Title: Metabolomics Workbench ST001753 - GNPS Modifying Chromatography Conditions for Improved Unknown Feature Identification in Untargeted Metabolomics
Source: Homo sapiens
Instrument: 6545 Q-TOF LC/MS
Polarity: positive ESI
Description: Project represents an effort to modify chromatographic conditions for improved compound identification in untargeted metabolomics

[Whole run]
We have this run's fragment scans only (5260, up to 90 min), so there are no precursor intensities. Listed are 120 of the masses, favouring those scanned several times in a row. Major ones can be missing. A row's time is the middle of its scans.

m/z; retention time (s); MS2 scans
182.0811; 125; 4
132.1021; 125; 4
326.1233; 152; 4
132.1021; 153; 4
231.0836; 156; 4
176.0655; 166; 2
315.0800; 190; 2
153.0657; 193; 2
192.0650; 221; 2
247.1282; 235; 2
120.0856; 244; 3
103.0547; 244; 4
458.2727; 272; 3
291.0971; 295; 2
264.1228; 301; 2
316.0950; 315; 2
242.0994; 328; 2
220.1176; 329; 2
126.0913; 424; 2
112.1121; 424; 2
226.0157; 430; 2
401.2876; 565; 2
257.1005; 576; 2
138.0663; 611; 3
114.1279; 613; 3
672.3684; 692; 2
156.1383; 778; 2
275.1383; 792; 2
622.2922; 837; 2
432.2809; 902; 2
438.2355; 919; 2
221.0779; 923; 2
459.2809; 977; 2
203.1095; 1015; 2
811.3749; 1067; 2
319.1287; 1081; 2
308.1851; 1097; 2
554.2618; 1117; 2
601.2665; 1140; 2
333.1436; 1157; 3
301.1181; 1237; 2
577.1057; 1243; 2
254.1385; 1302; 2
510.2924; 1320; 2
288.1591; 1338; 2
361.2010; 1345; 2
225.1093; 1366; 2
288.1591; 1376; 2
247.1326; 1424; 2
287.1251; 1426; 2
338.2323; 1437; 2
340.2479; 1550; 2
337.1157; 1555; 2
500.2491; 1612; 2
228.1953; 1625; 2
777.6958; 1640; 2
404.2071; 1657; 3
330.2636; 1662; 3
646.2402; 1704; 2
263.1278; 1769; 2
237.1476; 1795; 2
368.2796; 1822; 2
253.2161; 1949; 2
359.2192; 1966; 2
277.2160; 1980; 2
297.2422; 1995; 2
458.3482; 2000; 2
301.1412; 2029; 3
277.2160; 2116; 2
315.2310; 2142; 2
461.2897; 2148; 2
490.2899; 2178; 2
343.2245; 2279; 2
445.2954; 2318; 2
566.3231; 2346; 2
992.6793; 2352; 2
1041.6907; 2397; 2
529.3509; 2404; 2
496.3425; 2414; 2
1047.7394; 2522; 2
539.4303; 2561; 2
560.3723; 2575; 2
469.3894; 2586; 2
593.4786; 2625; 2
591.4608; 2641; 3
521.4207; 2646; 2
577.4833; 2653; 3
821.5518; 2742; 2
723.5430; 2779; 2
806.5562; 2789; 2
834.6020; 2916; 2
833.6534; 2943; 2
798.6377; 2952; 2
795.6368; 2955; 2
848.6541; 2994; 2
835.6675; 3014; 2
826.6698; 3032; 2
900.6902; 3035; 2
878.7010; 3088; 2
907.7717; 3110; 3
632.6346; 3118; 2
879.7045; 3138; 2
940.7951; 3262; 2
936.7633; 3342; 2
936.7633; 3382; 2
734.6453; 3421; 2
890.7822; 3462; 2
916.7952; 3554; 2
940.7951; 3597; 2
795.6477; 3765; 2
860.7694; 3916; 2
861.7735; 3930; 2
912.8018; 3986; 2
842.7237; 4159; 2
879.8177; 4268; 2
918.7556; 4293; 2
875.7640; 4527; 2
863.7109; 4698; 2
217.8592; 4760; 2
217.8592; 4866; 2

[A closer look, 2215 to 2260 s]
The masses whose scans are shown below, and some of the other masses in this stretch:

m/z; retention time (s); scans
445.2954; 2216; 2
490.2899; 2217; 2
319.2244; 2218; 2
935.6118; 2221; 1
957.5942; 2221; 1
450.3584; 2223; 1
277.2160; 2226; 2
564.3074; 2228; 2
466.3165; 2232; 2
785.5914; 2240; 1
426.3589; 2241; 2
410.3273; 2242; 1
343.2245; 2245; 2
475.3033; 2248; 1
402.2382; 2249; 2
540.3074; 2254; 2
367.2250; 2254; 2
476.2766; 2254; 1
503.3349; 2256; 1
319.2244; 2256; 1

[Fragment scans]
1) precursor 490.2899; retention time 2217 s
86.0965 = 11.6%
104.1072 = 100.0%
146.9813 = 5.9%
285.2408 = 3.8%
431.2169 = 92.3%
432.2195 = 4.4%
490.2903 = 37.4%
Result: LPC 14:0, C22H46NO7P, [M+Na]+ (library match). Belongs to lysophosphatidylcholine.
Assigned peaks:
- 490.2903 = C22H46NNaO7P+ (precursor)
- 431.2169 = C19H37NaO7P+ (loss of C3H9N)
- 285.2408 = C17H33O3+
- 146.9813 = C2H5NaO4P+
- 104.1072 = C5H14NO+
- 86.0965 = C5H12N+

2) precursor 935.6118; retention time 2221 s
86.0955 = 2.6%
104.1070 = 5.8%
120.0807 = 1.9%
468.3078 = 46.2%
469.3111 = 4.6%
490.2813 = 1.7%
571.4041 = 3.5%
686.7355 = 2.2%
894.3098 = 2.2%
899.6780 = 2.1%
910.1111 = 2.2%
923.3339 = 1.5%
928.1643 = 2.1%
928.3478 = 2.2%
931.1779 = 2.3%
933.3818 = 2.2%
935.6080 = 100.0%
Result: Comes out with scan 1, and the two masses fit one molecule, C22H46NO7P, as [M+Na]+ there and [2M+H]+ here. That would make the ion C44H93N2O14P2+.
Assigned peaks:
- 935.6080 = C44H93N2O14P2+ (precursor)
- 120.0807 = C8H10N+
- 104.1070 = C5H14NO+
- 86.0955 = C5H12N+

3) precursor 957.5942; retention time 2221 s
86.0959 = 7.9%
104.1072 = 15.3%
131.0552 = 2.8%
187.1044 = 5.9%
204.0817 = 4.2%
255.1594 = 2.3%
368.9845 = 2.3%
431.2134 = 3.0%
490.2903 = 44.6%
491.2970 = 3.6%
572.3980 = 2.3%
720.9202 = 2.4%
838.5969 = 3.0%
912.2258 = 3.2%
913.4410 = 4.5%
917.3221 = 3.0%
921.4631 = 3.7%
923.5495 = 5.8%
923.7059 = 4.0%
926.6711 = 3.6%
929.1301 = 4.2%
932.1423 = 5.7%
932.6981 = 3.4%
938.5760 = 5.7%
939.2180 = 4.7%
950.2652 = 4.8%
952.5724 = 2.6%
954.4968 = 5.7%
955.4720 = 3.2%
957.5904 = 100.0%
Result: Comes out with scan 1, and the two masses fit one molecule, C22H46NO7P, as [M+Na]+ there and [2M+Na]+ here. Probably LPC 14:0, C22H46NO7P, as [2M+Na]+. This ion alone may not settle the call. (p = 0.76).
Assigned peaks:
- 957.5904 = C44H92N2NaO14P2+ (precursor)
- 187.1044 = C6H16N2NaO3+
- 104.1072 = C5H14NO+
- 86.0959 = C5H12N+

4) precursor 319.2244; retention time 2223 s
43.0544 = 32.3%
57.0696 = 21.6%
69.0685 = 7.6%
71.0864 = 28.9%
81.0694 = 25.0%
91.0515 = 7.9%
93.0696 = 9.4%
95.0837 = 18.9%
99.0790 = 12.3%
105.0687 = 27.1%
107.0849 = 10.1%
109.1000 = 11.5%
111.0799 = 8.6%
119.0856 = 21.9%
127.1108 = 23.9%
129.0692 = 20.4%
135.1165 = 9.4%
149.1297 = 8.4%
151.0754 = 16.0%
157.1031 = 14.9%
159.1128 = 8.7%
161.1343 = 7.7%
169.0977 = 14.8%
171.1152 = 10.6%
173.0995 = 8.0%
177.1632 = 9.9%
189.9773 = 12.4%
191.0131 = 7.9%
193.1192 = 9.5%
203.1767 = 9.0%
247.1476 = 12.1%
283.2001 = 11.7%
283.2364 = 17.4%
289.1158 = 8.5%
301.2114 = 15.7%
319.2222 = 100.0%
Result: Fragments with one fitting formula: 159.1128 C7H15N2O2+, 135.1165 C10H15+, 129.0692 C10H9+, 119.0856 C9H11+, 107.0849 C8H11+, 93.0696 C7H9+, 81.0694 C6H9+, 57.0696 C4H9+, 43.0544 C3H7+.

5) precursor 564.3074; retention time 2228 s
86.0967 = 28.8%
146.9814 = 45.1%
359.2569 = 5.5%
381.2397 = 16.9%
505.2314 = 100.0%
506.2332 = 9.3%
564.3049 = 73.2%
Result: Probably LPC 20:5, C28H48NO7P, as [M+Na]+. A better scan would help confirm this. (p = 0.75).
Assigned peaks:
- 564.3049 = C28H48NNaO7P+ (precursor)
- 505.2314 = C25H39NaO7P+ (loss of C3H9N)
- 359.2569 = C23H35O3+
- 146.9814 = C2H5NaO4P+
- 86.0967 = C5H12N+

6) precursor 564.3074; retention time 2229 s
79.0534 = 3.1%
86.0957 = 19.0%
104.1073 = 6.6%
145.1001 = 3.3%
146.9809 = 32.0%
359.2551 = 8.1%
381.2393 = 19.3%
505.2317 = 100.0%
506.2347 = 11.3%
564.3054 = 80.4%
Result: Probably LPC 20:5, C28H48NO7P, as [M+Na]+. (p = 0.78).
Assigned peaks:
- 564.3054 = C28H48NNaO7P+ (precursor)
- 505.2317 = C25H39NaO7P+ (loss of C3H9N)
- 359.2551 = C21H36NaO3+
- 146.9809 = C2H5NaO4P+
- 104.1073 = C5H14NO+
- 86.0957 = C5H12N+

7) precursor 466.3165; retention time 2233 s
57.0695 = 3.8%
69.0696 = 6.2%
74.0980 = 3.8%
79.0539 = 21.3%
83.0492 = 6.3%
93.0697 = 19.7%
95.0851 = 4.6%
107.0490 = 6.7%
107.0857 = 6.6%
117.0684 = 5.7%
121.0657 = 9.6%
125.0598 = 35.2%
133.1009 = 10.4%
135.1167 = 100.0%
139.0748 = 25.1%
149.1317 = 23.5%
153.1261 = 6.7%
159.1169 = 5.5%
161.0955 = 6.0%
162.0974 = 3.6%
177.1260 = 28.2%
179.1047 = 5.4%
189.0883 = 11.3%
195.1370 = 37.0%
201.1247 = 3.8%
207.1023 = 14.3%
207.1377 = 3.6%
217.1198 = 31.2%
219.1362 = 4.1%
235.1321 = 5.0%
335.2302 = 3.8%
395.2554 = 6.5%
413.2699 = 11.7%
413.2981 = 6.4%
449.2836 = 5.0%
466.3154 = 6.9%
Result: Likely formula C26H40O6 ([M+NH4]+, ion C26H44NO6+). (p = 0.87).
Assigned peaks:
- 466.3154 = C26H44NO6+ (precursor)
- 395.2554 = C26H35O3+
- 235.1321 = C14H19O3+
- 195.1370 = C12H19O2+
- 177.1260 = C12H17O+
- 161.0955 = C11H13O+
- 159.1169 = C12H15+
- 153.1261 = C10H17O+
- 149.1317 = C11H17+
- 139.0748 = C8H11O2+
- 135.1167 = C10H15+
- 133.1009 = C10H13+
- 125.0598 = C7H9O2+
- 107.0857 = C8H11+
- 107.0490 = C7H7O+
- 95.0851 = C7H11+
- 93.0697 = C7H9+
- 83.0492 = C5H7O+
- 79.0539 = C6H7+
- 69.0696 = C5H9+

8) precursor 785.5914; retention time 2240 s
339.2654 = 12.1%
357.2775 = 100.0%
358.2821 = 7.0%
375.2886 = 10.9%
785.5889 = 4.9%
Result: Ion formula C48H81O8+; adduct and structure open. (p = 0.99). Likely class: Steroids and steroid derivatives.
Assigned peaks:
- 785.5889 = C48H81O8+ (precursor)
- 375.2886 = C24H39O3+
- 357.2775 = C24H37O2+

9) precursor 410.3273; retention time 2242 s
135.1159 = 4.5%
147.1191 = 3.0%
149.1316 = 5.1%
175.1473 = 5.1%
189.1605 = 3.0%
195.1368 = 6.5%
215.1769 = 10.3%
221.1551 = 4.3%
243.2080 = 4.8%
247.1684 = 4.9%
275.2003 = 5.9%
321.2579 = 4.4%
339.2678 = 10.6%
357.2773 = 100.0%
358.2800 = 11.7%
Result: [M+NH4]+ of C24H40O4. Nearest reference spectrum Deoxycholic acid, CC(CCC(=O)O)C1CCC2C3CCC4CC(O)CCC4(C)C3CC(O)C12C; the fit is partial, so an isomer is as likely. The spectrum does not separate it from ChenoDeoxyCholic acid (CC(CCC(=O)O)C1CCC2C3C(O)CC4CC(O)CCC4(C)C3CCC12C). Belongs to Lipids and lipid-like molecules > Steroids and steroid derivatives.
Assigned peaks:
- 357.2773 = C24H37O2+ (loss of 2 H2O + NH3)
- 339.2678 = C24H35O+
- 321.2579 = C24H33+
- 195.1368 = C12H19O2+
- 175.1473 = C13H19+
- 149.1316 = C11H17+
- 135.1159 = C10H15+

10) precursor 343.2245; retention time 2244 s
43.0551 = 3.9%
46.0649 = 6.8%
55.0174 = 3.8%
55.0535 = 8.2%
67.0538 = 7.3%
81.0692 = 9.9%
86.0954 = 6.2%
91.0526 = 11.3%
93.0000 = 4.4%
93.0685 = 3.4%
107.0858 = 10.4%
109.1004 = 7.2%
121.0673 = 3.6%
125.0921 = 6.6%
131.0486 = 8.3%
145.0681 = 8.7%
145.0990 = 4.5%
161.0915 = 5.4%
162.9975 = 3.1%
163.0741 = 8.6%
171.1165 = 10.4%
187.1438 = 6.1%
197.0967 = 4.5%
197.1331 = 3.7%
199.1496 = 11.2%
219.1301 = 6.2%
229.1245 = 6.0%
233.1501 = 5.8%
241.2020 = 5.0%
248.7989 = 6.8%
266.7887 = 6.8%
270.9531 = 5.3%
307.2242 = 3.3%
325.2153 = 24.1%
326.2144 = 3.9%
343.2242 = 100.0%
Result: Fragments with one fitting formula: 171.1165 C13H15+, 109.1004 C8H13+, 107.0858 C8H11+, 86.0954 C5H12N+, 81.0692 C6H9+, 67.0538 C5H7+, 55.0535 C4H7+, 55.0174 C3H3O+, 46.0649 C2H8N+.

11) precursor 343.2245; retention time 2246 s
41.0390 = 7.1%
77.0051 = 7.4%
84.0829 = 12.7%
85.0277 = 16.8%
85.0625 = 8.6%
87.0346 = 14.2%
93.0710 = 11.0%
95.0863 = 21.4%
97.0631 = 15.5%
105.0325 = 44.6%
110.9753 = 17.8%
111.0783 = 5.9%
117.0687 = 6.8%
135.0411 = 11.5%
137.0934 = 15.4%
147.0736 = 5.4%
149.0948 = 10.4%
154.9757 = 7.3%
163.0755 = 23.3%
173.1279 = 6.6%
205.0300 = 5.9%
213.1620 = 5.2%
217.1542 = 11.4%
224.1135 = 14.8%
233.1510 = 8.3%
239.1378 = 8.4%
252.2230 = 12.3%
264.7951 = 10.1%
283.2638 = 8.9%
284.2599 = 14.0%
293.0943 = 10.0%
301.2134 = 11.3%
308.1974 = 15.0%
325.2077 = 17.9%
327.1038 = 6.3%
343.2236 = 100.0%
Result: Likely formula C20H32O3 ([M+Na]+, ion C20H32NaO3+).

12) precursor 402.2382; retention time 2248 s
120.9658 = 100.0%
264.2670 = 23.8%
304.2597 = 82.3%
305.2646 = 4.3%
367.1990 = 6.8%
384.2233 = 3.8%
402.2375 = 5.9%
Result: Ion formula C18H38NNaO5P+; adduct and structure open.

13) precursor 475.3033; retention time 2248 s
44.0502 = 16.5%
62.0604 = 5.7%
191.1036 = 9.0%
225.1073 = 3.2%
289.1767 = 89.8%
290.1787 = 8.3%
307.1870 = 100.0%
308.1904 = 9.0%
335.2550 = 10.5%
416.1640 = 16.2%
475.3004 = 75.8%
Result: Fragments with one fitting formula: 62.0604 C2H8NO+, 44.0502 C2H6N+.

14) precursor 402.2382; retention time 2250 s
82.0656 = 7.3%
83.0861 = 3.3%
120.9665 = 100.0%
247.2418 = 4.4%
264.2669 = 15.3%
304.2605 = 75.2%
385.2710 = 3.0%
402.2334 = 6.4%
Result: Ion formula C18H38NNaO5P+; adduct and structure open. Much of the strong signal is not assigned to this ion.

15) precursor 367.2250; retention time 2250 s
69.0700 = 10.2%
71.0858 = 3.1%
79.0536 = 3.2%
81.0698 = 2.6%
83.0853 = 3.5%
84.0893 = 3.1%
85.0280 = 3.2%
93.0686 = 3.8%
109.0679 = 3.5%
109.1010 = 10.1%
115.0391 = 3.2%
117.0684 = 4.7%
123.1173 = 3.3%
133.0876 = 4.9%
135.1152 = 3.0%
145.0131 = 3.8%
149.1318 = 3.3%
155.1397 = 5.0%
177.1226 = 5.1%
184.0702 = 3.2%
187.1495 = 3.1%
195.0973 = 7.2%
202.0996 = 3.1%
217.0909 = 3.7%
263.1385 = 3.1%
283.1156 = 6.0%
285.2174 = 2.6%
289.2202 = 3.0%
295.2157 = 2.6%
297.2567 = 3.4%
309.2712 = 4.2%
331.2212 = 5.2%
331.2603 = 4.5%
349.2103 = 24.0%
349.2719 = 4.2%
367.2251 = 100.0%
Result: Fragments with one fitting formula: 149.1318 C11H17+, 145.0131 C5H5O5+, 123.1173 C9H15+, 115.0391 C5H7O3+, 109.1010 C8H13+, 85.0280 C4H5O2+, 83.0853 C6H11+, 81.0698 C6H9+, 79.0536 C6H7+, 71.0858 C5H11+, 69.0700 C5H9+.

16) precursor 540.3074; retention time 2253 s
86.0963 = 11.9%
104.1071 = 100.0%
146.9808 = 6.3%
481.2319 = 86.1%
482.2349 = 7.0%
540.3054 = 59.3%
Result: Likely formula C26H48NO7P ([M+Na]+, ion C26H48NNaO7P+). (p = 0.99). Likely class: Glycerophospholipids.
Assigned peaks:
- 540.3054 = C26H48NNaO7P+ (precursor)
- 481.2319 = C23H39NaO7P+ (loss of C3H9N)
- 146.9808 = C2H5NaO4P+
- 104.1071 = C5H14NO+
- 86.0963 = C5H12N+

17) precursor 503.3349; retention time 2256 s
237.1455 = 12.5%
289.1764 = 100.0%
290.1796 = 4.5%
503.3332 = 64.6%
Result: Likely formula C28H48O6 ([M+Na]+, ion C28H48NaO6+). (p = 0.99).
Assigned peaks:
- 503.3332 = C28H48NaO6+ (precursor)
- 289.1764 = C16H26NaO3+
- 237.1455 = C12H22NaO3+

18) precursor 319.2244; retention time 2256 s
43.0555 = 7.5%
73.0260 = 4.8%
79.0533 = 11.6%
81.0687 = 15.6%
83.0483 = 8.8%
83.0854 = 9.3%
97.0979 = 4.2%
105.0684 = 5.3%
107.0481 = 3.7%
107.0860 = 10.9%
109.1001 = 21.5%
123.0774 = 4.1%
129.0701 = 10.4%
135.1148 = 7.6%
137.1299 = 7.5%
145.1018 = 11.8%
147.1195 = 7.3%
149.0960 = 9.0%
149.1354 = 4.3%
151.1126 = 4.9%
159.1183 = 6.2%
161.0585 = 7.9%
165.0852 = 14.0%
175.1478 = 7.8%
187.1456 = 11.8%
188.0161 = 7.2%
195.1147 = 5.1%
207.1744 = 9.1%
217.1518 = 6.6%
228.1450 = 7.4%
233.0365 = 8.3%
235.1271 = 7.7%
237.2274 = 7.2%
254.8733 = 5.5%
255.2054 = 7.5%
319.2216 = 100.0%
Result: Fragments with one fitting formula: 109.1001 C8H13+, 107.0860 C8H11+, 83.0854 C6H11+, 79.0533 C6H7+.

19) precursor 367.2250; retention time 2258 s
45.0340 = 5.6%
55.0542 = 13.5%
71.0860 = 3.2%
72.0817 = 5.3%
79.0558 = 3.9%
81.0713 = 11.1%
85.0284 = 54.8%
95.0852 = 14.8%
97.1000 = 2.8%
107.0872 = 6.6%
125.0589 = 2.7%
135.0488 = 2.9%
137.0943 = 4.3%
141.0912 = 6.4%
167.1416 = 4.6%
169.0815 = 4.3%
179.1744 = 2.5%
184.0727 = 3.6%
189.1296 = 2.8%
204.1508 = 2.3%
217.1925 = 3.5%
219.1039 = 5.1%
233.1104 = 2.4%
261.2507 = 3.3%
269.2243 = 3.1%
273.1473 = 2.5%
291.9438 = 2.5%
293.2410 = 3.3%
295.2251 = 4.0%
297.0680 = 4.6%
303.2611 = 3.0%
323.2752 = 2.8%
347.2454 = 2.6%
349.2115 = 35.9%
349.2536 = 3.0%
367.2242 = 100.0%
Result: Fragments with one fitting formula: 141.0912 C8H13O2+, 95.0852 C7H11+, 85.0284 C4H5O2+, 71.0860 C5H11+, 55.0542 C4H7+, 45.0340 C2H5O+. Candidate ion formulas, none certain: C22H32NaO3+, score 0.34.

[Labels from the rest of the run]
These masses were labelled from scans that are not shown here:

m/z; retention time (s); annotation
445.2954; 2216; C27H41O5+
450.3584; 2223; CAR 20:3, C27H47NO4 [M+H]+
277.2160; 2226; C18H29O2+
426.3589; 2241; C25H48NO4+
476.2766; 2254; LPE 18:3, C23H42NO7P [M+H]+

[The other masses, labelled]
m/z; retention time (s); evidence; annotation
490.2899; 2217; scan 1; putatively LPC 14:0, C22H46NO7P [M+Na]+
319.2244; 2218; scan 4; unknown
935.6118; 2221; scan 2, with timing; probably [2M+H]+ of the molecule that gives 490.2899 (putatively LPC 14:0)
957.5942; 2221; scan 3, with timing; probably [2M+Na]+ of the molecule that gives 490.2899 (putatively LPC 14:0)
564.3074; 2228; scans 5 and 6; likely LPC 20:5, C28H48NO7P [M+Na]+
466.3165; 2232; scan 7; probably C26H40O6 [M+NH4]+
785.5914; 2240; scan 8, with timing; probably [2M+H]+ of the molecule that gives 410.3273 (tentatively Deoxycholic acid or an isomer)
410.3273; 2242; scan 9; tentatively Deoxycholic acid or an isomer, C24H40O4 [M+NH4]+
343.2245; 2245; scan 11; probably C20H32O3 [M+Na]+
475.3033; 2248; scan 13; unknown
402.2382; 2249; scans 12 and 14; probably C18H38NNaO5P+
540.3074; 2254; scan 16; probably C26H48NO7P [M+Na]+
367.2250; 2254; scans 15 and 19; unknown
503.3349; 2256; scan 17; probably C28H48O6 [M+Na]+
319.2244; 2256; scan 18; unknown

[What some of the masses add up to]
- At 2217 s, 3 masses probably come from one molecule, putatively LPC 14:0 (C22H46NO7P): 490.2899 [M+Na]+, 935.6118 [2M+H]+ and 957.5942 [2M+Na]+.
- At 2242 s, 2 masses probably come from one molecule, tentatively Deoxycholic acid or an isomer (C24H40O4): 410.3273 [M+NH4]+ and 785.5914 [2M+H]+.